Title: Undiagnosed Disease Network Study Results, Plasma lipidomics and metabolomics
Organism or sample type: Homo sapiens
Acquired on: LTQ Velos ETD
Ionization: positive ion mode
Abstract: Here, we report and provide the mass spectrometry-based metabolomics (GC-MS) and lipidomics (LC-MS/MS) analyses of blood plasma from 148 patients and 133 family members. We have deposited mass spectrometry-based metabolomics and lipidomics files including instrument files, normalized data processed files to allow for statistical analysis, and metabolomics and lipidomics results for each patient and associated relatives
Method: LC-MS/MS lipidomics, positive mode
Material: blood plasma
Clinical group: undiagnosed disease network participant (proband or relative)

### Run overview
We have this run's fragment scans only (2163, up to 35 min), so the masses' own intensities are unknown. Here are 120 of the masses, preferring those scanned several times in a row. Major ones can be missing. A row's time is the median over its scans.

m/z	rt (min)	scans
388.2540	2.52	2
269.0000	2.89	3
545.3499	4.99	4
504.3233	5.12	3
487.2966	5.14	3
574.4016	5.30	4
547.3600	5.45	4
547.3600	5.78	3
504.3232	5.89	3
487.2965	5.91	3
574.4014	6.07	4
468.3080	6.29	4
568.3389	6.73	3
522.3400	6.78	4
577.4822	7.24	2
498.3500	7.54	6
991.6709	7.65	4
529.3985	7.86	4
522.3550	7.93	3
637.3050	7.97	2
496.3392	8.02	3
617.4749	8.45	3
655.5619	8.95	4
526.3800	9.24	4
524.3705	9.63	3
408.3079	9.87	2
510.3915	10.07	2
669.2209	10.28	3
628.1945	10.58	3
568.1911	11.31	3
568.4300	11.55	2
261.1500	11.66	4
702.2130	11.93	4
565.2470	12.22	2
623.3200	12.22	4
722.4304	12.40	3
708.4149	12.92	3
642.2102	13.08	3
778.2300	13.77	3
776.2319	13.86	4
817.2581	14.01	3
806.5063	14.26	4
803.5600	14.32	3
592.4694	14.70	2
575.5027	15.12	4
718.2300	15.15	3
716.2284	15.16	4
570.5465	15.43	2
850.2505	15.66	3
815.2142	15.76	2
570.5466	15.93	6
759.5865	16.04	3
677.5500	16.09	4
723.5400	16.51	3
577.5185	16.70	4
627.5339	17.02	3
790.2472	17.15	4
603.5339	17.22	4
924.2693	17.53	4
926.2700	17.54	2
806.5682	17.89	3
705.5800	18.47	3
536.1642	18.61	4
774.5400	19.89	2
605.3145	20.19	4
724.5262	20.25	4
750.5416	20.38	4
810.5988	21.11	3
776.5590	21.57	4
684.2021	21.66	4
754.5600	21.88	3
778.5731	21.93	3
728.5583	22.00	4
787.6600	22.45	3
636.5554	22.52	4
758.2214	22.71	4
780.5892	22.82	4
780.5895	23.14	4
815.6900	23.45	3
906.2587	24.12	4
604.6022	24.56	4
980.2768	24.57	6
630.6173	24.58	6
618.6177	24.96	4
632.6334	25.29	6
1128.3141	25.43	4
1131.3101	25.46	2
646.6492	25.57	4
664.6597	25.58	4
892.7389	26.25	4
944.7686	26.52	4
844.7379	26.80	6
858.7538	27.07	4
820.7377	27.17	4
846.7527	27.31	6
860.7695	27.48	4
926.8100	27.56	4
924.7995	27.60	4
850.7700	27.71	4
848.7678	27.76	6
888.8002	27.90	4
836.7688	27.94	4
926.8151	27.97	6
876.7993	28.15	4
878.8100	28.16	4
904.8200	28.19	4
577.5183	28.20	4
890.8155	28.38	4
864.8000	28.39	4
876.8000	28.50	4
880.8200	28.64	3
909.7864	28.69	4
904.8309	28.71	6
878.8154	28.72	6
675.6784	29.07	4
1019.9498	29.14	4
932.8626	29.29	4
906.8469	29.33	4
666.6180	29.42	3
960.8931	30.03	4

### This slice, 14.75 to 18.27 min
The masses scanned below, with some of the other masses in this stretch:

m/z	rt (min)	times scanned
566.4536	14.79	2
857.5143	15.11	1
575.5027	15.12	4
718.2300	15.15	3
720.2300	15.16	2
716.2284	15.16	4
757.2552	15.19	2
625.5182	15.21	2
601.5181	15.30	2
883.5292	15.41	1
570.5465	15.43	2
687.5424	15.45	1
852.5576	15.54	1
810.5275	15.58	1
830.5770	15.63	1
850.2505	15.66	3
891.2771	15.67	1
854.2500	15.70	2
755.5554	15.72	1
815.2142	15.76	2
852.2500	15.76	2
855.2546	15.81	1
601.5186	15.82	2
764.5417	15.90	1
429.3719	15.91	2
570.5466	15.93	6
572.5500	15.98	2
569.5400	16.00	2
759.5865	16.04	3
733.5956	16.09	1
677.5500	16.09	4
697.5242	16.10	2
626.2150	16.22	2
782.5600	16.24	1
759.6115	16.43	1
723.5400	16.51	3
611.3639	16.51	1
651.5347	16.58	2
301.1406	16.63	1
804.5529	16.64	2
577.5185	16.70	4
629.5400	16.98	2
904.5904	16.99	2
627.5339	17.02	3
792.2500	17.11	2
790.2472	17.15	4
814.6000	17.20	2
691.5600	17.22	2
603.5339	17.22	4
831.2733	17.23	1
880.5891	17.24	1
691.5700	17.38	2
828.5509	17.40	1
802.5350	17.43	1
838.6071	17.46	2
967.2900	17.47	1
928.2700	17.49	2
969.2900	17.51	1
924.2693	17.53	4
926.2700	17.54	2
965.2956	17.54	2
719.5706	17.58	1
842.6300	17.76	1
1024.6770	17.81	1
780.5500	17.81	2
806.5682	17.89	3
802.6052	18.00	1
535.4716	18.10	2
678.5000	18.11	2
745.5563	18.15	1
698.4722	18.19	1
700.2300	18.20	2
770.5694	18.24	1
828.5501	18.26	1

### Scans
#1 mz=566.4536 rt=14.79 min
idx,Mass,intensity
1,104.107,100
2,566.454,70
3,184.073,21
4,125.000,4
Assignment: Composition C30H65NO6P+; not identified further. Likely class: Glycerophospholipids.
Peak assignments: 104.107: C5H14NO+ | 184.073: C5H15NO4P+ | 566.454: C30H65NO6P+ (precursor)

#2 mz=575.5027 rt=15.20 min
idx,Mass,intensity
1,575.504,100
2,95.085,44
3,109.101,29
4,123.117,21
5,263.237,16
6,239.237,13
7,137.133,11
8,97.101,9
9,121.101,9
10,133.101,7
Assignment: Composition C37H67O4+; not identified further. Likely class: Glycerolipids.
Peak assignments: 95.085: C7H11+ | 97.101: C7H13+ | 109.101: C8H13+ | 121.101: C9H13+ | 123.117: C9H15+ | 133.101: C10H13+ | 137.133: C10H17+ | 239.237: C16H31O+ | 263.237: C18H31O+ | 575.504: C37H67O4+ (precursor)

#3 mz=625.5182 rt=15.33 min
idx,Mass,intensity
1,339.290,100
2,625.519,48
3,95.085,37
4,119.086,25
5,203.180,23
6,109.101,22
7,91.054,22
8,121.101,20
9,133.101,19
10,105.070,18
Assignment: C41H69O4+; most likely C41H70O5 as [M+H-H2O]+. No structure assigned. Likely class: Glycerolipids.
Peak assignments: 91.054: C7H7+ | 95.085: C7H11+ | 105.070: C8H9+ | 109.101: C8H13+ | 119.086: C9H11+ | 121.101: C9H13+ | 133.101: C10H13+ | 203.180: C15H23+ | 339.290: C21H39O3+ | 625.519: C41H69O4+ (precursor)

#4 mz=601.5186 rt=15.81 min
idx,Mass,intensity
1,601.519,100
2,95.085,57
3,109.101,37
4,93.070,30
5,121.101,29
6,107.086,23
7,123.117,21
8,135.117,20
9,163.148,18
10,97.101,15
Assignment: C39H69O4+; most likely C39H70O5 as [M+H-H2O]+. No structure assigned. Likely class: Glycerolipids.
Peak assignments: 93.070: C7H9+ | 95.085: C7H11+ | 97.101: C7H13+ | 107.086: C8H11+ | 109.101: C8H13+ | 121.101: C9H13+ | 123.117: C9H15+ | 135.117: C10H15+ | 163.148: C12H19+ | 601.519: C39H69O4+ (precursor)

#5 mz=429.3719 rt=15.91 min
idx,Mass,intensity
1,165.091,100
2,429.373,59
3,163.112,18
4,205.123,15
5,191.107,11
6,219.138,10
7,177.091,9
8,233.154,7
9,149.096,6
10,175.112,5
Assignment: Composition C29H49O2+; not identified further. Likely class: Prenol lipids.
Peak assignments: 149.096: C10H13O+ | 163.112: C11H15O+ | 165.091: C10H13O2+ | 175.112: C12H15O+ | 177.091: C11H13O2+ | 191.107: C12H15O2+ | 205.123: C13H17O2+ | 219.138: C14H19O2+ | 233.154: C15H21O2+ | 429.373: C29H49O2+ (precursor)

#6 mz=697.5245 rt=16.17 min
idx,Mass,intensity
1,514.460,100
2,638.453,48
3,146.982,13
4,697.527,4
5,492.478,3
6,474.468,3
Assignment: [M+Na]+ of SM 32:1;O2, C37H75N2O6P.
Peak assignments: 146.982: C2H5NaO4P+ | 514.460: C32H61NNaO2+ | 638.453: C34H66NNaO6P+ (C3H9N lost) | 697.527: C37H75N2NaO6P+ (precursor)

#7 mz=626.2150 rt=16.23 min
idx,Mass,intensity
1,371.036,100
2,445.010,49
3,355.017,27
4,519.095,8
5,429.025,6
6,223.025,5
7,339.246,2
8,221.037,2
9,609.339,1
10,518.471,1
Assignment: Likely siloxane background ion. This scan alone may not settle the call.

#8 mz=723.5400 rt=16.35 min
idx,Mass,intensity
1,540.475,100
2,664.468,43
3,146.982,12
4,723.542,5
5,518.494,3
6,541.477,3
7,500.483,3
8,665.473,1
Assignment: [M+Na]+ of SM 34:2;O2, C39H77N2O6P.
Peak assignments: 146.982: C2H5NaO4P+ | 540.475: C34H63NNaO2+ | 664.468: C36H68NNaO6P+ (C3H9N lost) | 723.542: C39H77N2NaO6P+ (precursor)

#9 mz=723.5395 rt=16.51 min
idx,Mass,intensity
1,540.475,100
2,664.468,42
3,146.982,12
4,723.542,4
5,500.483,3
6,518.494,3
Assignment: Tentatively the lipid SM 34:2;O2 (C39H77N2O6P, [M+Na]+).
Peak assignments: 146.982: C2H5NaO4P+ | 540.475: C34H63NNaO2+ | 664.468: C36H68NNaO6P+ (C3H9N lost) | 723.542: C39H77N2NaO6P+ (precursor)

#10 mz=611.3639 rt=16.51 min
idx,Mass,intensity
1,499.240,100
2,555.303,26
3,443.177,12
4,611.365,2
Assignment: Best ion formula, uncertain: C40H52O3P+. Likely class: Benzene and substituted derivatives.
Peak assignments: 443.177: C28H28O3P+ | 499.240: C32H36O3P+ | 555.303: C36H44O3P+ (C4H8 lost) | 611.365: C40H52O3P+ (precursor)
Structure candidates for C40H51O3P [M+H]+, most likely first: CC(C)(C)c1ccc(OP(Oc2ccc(-c3ccccc3)cc2)Oc2ccc(C(C)(C)C)cc2C(C)(C)C)c(C(C)(C)C)c1 (in silico) (10%) | other (90%)

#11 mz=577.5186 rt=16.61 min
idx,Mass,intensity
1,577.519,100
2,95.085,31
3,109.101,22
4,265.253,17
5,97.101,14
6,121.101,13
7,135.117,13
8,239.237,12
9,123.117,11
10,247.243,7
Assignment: Composition C37H69O4+; not identified further. Likely class: Glycerolipids.
Peak assignments: 95.085: C7H11+ | 97.101: C7H13+ | 109.101: C8H13+ | 121.101: C9H13+ | 123.117: C9H15+ | 135.117: C10H15+ | 239.237: C16H31O+ | 247.243: C18H31+ | 265.253: C18H33O+ | 577.519: C37H69O4+ (precursor)

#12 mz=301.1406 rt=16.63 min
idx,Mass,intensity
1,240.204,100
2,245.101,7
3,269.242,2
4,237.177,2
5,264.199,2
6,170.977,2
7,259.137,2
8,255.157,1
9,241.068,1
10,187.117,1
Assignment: Composition C16H22NaO4+; not identified further. This ion alone may not settle the call. Some main peaks are unassigned, so the spectrum may be mixed.

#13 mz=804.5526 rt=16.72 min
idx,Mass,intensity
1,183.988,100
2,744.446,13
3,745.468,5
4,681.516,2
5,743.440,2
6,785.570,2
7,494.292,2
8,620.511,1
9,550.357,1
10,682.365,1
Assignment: Best ion formula, uncertain: C46H79NO8P+. This scan alone may not settle the call.

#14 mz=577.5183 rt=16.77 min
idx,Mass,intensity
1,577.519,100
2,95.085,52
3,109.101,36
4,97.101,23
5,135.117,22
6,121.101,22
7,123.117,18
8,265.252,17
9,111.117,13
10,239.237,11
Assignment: Composition C37H69O4+; not identified further. Likely class: Glycerolipids.
Peak assignments: 95.085: C7H11+ | 97.101: C7H13+ | 109.101: C8H13+ | 111.117: C8H15+ | 121.101: C9H13+ | 123.117: C9H15+ | 135.117: C10H15+ | 239.237: C16H31O+ | 265.252: C18H33O+ | 577.519: C37H69O4+ (precursor)

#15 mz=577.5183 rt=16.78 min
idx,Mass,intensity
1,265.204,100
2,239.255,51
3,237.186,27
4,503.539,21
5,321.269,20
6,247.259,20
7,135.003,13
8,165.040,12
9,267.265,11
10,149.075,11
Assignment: Composition C37H69O4+; not identified further. This scan alone may not settle the call. Some main peaks are unassigned, so the spectrum may be mixed.

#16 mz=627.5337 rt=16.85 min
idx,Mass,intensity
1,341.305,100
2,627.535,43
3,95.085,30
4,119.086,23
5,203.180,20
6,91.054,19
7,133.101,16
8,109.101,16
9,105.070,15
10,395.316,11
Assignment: Best ion formula, uncertain: C41H71O4+.
Peak assignments: 91.054: C7H7+ | 95.085: C7H11+ | 105.070: C8H9+ | 109.101: C8H13+ | 119.086: C9H11+ | 133.101: C10H13+ | 203.180: C15H23+ | 341.305: C21H41O3+ | 395.316: C24H43O4+ | 627.535: C41H71O4+ (precursor)

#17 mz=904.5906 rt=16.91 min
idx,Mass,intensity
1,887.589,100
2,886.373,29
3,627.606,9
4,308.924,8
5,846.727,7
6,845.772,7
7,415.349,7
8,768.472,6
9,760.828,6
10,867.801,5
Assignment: Best ion formula, uncertain: C47H87NO13P+.
Peak assignments: 627.606: C43H79O2+ | 887.589: C47H86NO12P+•

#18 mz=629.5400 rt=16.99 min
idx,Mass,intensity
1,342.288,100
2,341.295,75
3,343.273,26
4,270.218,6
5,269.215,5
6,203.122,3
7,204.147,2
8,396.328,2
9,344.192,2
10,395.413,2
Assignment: Best ion formula, uncertain: C41H71O4+. The selected precursor is its M+2 isotope peak.

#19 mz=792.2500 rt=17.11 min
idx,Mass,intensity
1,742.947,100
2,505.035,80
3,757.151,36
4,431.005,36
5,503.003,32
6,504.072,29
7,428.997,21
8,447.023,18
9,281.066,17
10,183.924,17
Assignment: Likely siloxane background ion. This scan alone may not settle the call.

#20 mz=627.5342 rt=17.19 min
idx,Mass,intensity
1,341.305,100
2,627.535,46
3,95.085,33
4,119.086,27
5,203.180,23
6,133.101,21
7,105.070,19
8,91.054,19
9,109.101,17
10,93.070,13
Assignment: Composition C41H71O4+; not identified further. Likely class: Glycerolipids.
Peak assignments: 91.054: C7H7+ | 93.070: C7H9+ | 95.085: C7H11+ | 105.070: C8H9+ | 109.101: C8H13+ | 119.086: C9H11+ | 133.101: C10H13+ | 203.180: C15H23+ | 341.305: C21H41O3+ | 627.535: C41H71O4+ (precursor)

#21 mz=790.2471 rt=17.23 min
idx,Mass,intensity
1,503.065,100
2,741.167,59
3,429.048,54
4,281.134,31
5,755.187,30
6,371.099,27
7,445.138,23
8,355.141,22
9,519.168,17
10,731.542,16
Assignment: Likely siloxane background ion. This scan alone may not settle the call.

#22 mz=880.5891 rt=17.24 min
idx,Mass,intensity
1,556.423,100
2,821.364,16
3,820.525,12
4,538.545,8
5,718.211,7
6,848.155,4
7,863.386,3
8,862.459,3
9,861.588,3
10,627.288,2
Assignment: Best ion formula, uncertain: C45H87NO13P+. This scan alone may not settle the call.
Peak assignments: 556.423: C31H58NO7+

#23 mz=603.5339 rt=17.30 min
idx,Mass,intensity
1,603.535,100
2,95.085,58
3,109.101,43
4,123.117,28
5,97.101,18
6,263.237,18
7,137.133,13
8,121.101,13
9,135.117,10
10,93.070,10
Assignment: C39H71O4+; most likely C39H72O5 as [M+H-H2O]+. No structure assigned. Likely class: Glycerolipids.
Peak assignments: 93.070: C7H9+ | 95.085: C7H11+ | 97.101: C7H13+ | 109.101: C8H13+ | 121.101: C9H13+ | 123.117: C9H15+ | 135.117: C10H15+ | 137.133: C10H17+ | 263.237: C18H31O+ | 603.535: C39H71O4+ (precursor)

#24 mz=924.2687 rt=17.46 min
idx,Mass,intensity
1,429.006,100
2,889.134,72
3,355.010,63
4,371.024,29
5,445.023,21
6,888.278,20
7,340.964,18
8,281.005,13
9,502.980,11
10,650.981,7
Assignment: Likely siloxane background ion. This scan alone may not settle the call.

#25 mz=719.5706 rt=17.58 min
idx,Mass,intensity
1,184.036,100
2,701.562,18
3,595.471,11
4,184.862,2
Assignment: Tentatively the lipid SM 34:1;O3 (C39H79N2O7P, [M+H]+). This scan alone may not settle the call.
Peak assignments: 184.036: C4H11NO5P+ | 595.471: C32H68O7P+ | 701.562: C39H78N2O6P+ (H2O lost)

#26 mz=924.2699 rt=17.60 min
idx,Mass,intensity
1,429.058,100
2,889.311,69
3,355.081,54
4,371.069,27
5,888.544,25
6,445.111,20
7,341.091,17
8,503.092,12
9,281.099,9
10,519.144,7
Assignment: Likely siloxane background ion. This scan alone may not settle the call.

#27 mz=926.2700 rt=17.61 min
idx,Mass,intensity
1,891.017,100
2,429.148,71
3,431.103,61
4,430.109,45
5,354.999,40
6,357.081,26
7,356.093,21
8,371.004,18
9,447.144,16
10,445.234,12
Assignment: Likely siloxane background ion. This scan alone may not settle the call.

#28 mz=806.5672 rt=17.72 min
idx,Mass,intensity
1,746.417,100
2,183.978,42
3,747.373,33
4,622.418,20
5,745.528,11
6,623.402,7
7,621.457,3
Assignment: Best ion formula, uncertain: C46H81NO8P+. This scan alone may not settle the call. Some main peaks are unassigned, so the spectrum may be mixed.

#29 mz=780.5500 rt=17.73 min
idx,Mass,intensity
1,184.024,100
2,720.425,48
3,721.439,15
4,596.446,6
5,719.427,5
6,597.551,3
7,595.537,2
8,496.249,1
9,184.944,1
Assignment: Tentatively the lipid PC 36:5 (C44H78NO8P, [M+H]+). This scan alone may not settle the call.
Peak assignments: 184.024: C7H6NO5+ | 596.446: C34H63NO5P+

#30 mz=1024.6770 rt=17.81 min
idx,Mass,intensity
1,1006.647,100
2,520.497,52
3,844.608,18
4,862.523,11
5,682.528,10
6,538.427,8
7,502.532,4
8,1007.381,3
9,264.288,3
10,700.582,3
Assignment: Best ion formula, uncertain: C52H98NO18+. This scan alone may not settle the call.
Peak assignments: 682.528: C39H72NO8+ | 844.608: C50H84O10+• | 1006.647: C52H94O18+•
Structure candidates for C52H97NO18 [M+H]+, most likely first: CCCCCCCCCCCCCC=CC(O)C(COC1OC(CO)C(OC2OC(CO)C(OC3OC(CO)C(O)C(O)C3O)C(O)C2O)C(O)C1O)NC(=O)CCCCCCCCCCCCCCC (23%) | other (77%)

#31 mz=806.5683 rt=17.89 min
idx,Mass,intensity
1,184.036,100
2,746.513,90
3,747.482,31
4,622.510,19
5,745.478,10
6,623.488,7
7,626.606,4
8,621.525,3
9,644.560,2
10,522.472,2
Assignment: Best ion formula, uncertain: C46H81NO8P+.
Peak assignments: 184.036: C4H11NO5P+ | 746.513: C43H73NO7P+ (C3H8O lost)

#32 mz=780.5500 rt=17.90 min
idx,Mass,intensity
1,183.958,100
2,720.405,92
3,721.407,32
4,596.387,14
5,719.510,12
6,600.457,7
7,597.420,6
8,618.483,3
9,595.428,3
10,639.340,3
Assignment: Best ion formula, uncertain: C44H79NO8P+. This scan alone may not settle the call. Some main peaks are unassigned, so the spectrum may be mixed.

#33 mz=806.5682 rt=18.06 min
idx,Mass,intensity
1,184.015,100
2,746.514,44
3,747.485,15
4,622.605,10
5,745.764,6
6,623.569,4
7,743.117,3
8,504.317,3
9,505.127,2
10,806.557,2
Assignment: C46H81NO8P+; most likely C46H80NO8P as [M+H]+. No structure assigned. This scan alone may not settle the call.
Peak assignments: 184.015: C7H7NO3P+ | 746.514: C43H73NO7P+ (C3H8O lost)

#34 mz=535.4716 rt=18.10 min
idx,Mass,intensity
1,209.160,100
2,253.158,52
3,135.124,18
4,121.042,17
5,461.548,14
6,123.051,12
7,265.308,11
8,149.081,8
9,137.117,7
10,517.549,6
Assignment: Best ion formula, uncertain: C34H63O4+. This scan alone may not settle the call. Some main peaks are unassigned, so the spectrum may be mixed.

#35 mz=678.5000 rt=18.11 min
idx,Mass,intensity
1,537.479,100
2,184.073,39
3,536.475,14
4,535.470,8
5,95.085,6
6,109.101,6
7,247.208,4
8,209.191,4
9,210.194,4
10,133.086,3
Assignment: Low-mass fragments fit 109.101 C8H13+, 95.085 C7H11+.

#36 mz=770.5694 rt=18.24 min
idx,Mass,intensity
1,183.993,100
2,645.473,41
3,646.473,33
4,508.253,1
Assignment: Composition C43H81NO8P+; not identified further. This scan alone may not settle the call.

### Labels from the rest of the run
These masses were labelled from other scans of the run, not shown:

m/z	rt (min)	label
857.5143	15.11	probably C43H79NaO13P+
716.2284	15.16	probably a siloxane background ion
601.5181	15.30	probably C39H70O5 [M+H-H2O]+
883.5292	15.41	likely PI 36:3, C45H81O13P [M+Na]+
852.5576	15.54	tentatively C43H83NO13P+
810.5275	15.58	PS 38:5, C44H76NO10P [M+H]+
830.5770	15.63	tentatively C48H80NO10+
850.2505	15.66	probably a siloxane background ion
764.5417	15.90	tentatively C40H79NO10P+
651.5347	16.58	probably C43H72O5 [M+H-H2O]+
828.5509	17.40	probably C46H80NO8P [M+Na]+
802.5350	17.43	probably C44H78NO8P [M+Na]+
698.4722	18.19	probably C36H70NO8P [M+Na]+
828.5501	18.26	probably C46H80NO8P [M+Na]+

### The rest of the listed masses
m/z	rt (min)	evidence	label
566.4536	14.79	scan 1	C30H65NO6P+
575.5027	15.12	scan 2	C37H67O4+
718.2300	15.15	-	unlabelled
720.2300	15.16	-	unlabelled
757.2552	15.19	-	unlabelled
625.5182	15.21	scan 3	probably C41H70O5 [M+H-H2O]+
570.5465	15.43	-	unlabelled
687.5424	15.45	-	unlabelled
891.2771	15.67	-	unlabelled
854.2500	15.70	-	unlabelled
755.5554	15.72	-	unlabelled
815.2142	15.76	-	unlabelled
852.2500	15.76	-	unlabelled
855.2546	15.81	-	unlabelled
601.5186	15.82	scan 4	probably C39H70O5 [M+H-H2O]+
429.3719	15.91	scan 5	C29H49O2+
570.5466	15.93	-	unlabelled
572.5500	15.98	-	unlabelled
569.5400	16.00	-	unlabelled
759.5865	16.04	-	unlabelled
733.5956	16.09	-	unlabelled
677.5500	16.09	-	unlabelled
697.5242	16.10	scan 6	SM 32:1;O2, C37H75N2O6P [M+Na]+
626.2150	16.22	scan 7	probably a siloxane background ion
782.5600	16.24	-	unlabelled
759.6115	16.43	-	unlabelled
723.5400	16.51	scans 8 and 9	SM 34:2;O2, C39H77N2O6P [M+Na]+
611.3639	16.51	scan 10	tentatively C40H52O3P+
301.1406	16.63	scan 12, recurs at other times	probably C16H22NaO4+ (the spectrum may be mixed) (perhaps background, or a peak's tail)
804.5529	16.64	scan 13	tentatively C46H79NO8P+
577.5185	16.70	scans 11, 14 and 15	C37H69O4+
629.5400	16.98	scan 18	perhaps an isotope peak of C41H71O4+
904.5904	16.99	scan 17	tentatively C47H87NO13P+
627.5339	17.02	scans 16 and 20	tentatively C41H71O4+
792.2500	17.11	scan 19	probably a siloxane background ion
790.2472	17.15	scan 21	probably a siloxane background ion
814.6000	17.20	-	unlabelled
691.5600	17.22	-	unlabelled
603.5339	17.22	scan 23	probably C39H72O5 [M+H-H2O]+
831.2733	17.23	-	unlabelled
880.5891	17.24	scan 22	tentatively C45H87NO13P+
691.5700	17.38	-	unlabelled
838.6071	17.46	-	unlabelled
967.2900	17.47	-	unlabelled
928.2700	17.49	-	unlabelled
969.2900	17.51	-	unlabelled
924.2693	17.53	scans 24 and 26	probably a siloxane background ion
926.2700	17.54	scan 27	probably a siloxane background ion
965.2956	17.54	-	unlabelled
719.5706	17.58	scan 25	tentatively SM 34:1;O3, C39H79N2O7P [M+H]+
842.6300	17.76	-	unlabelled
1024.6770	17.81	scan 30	tentatively C52H98NO18+
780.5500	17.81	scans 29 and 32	tentatively PC 36:5, C44H78NO8P [M+H]+
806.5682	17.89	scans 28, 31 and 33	probably C46H80NO8P [M+H]+
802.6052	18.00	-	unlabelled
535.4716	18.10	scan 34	tentatively C34H63O4+ (the spectrum may be mixed)
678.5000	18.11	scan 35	unlabelled
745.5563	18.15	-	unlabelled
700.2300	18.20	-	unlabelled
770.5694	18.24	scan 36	probably C43H81NO8P+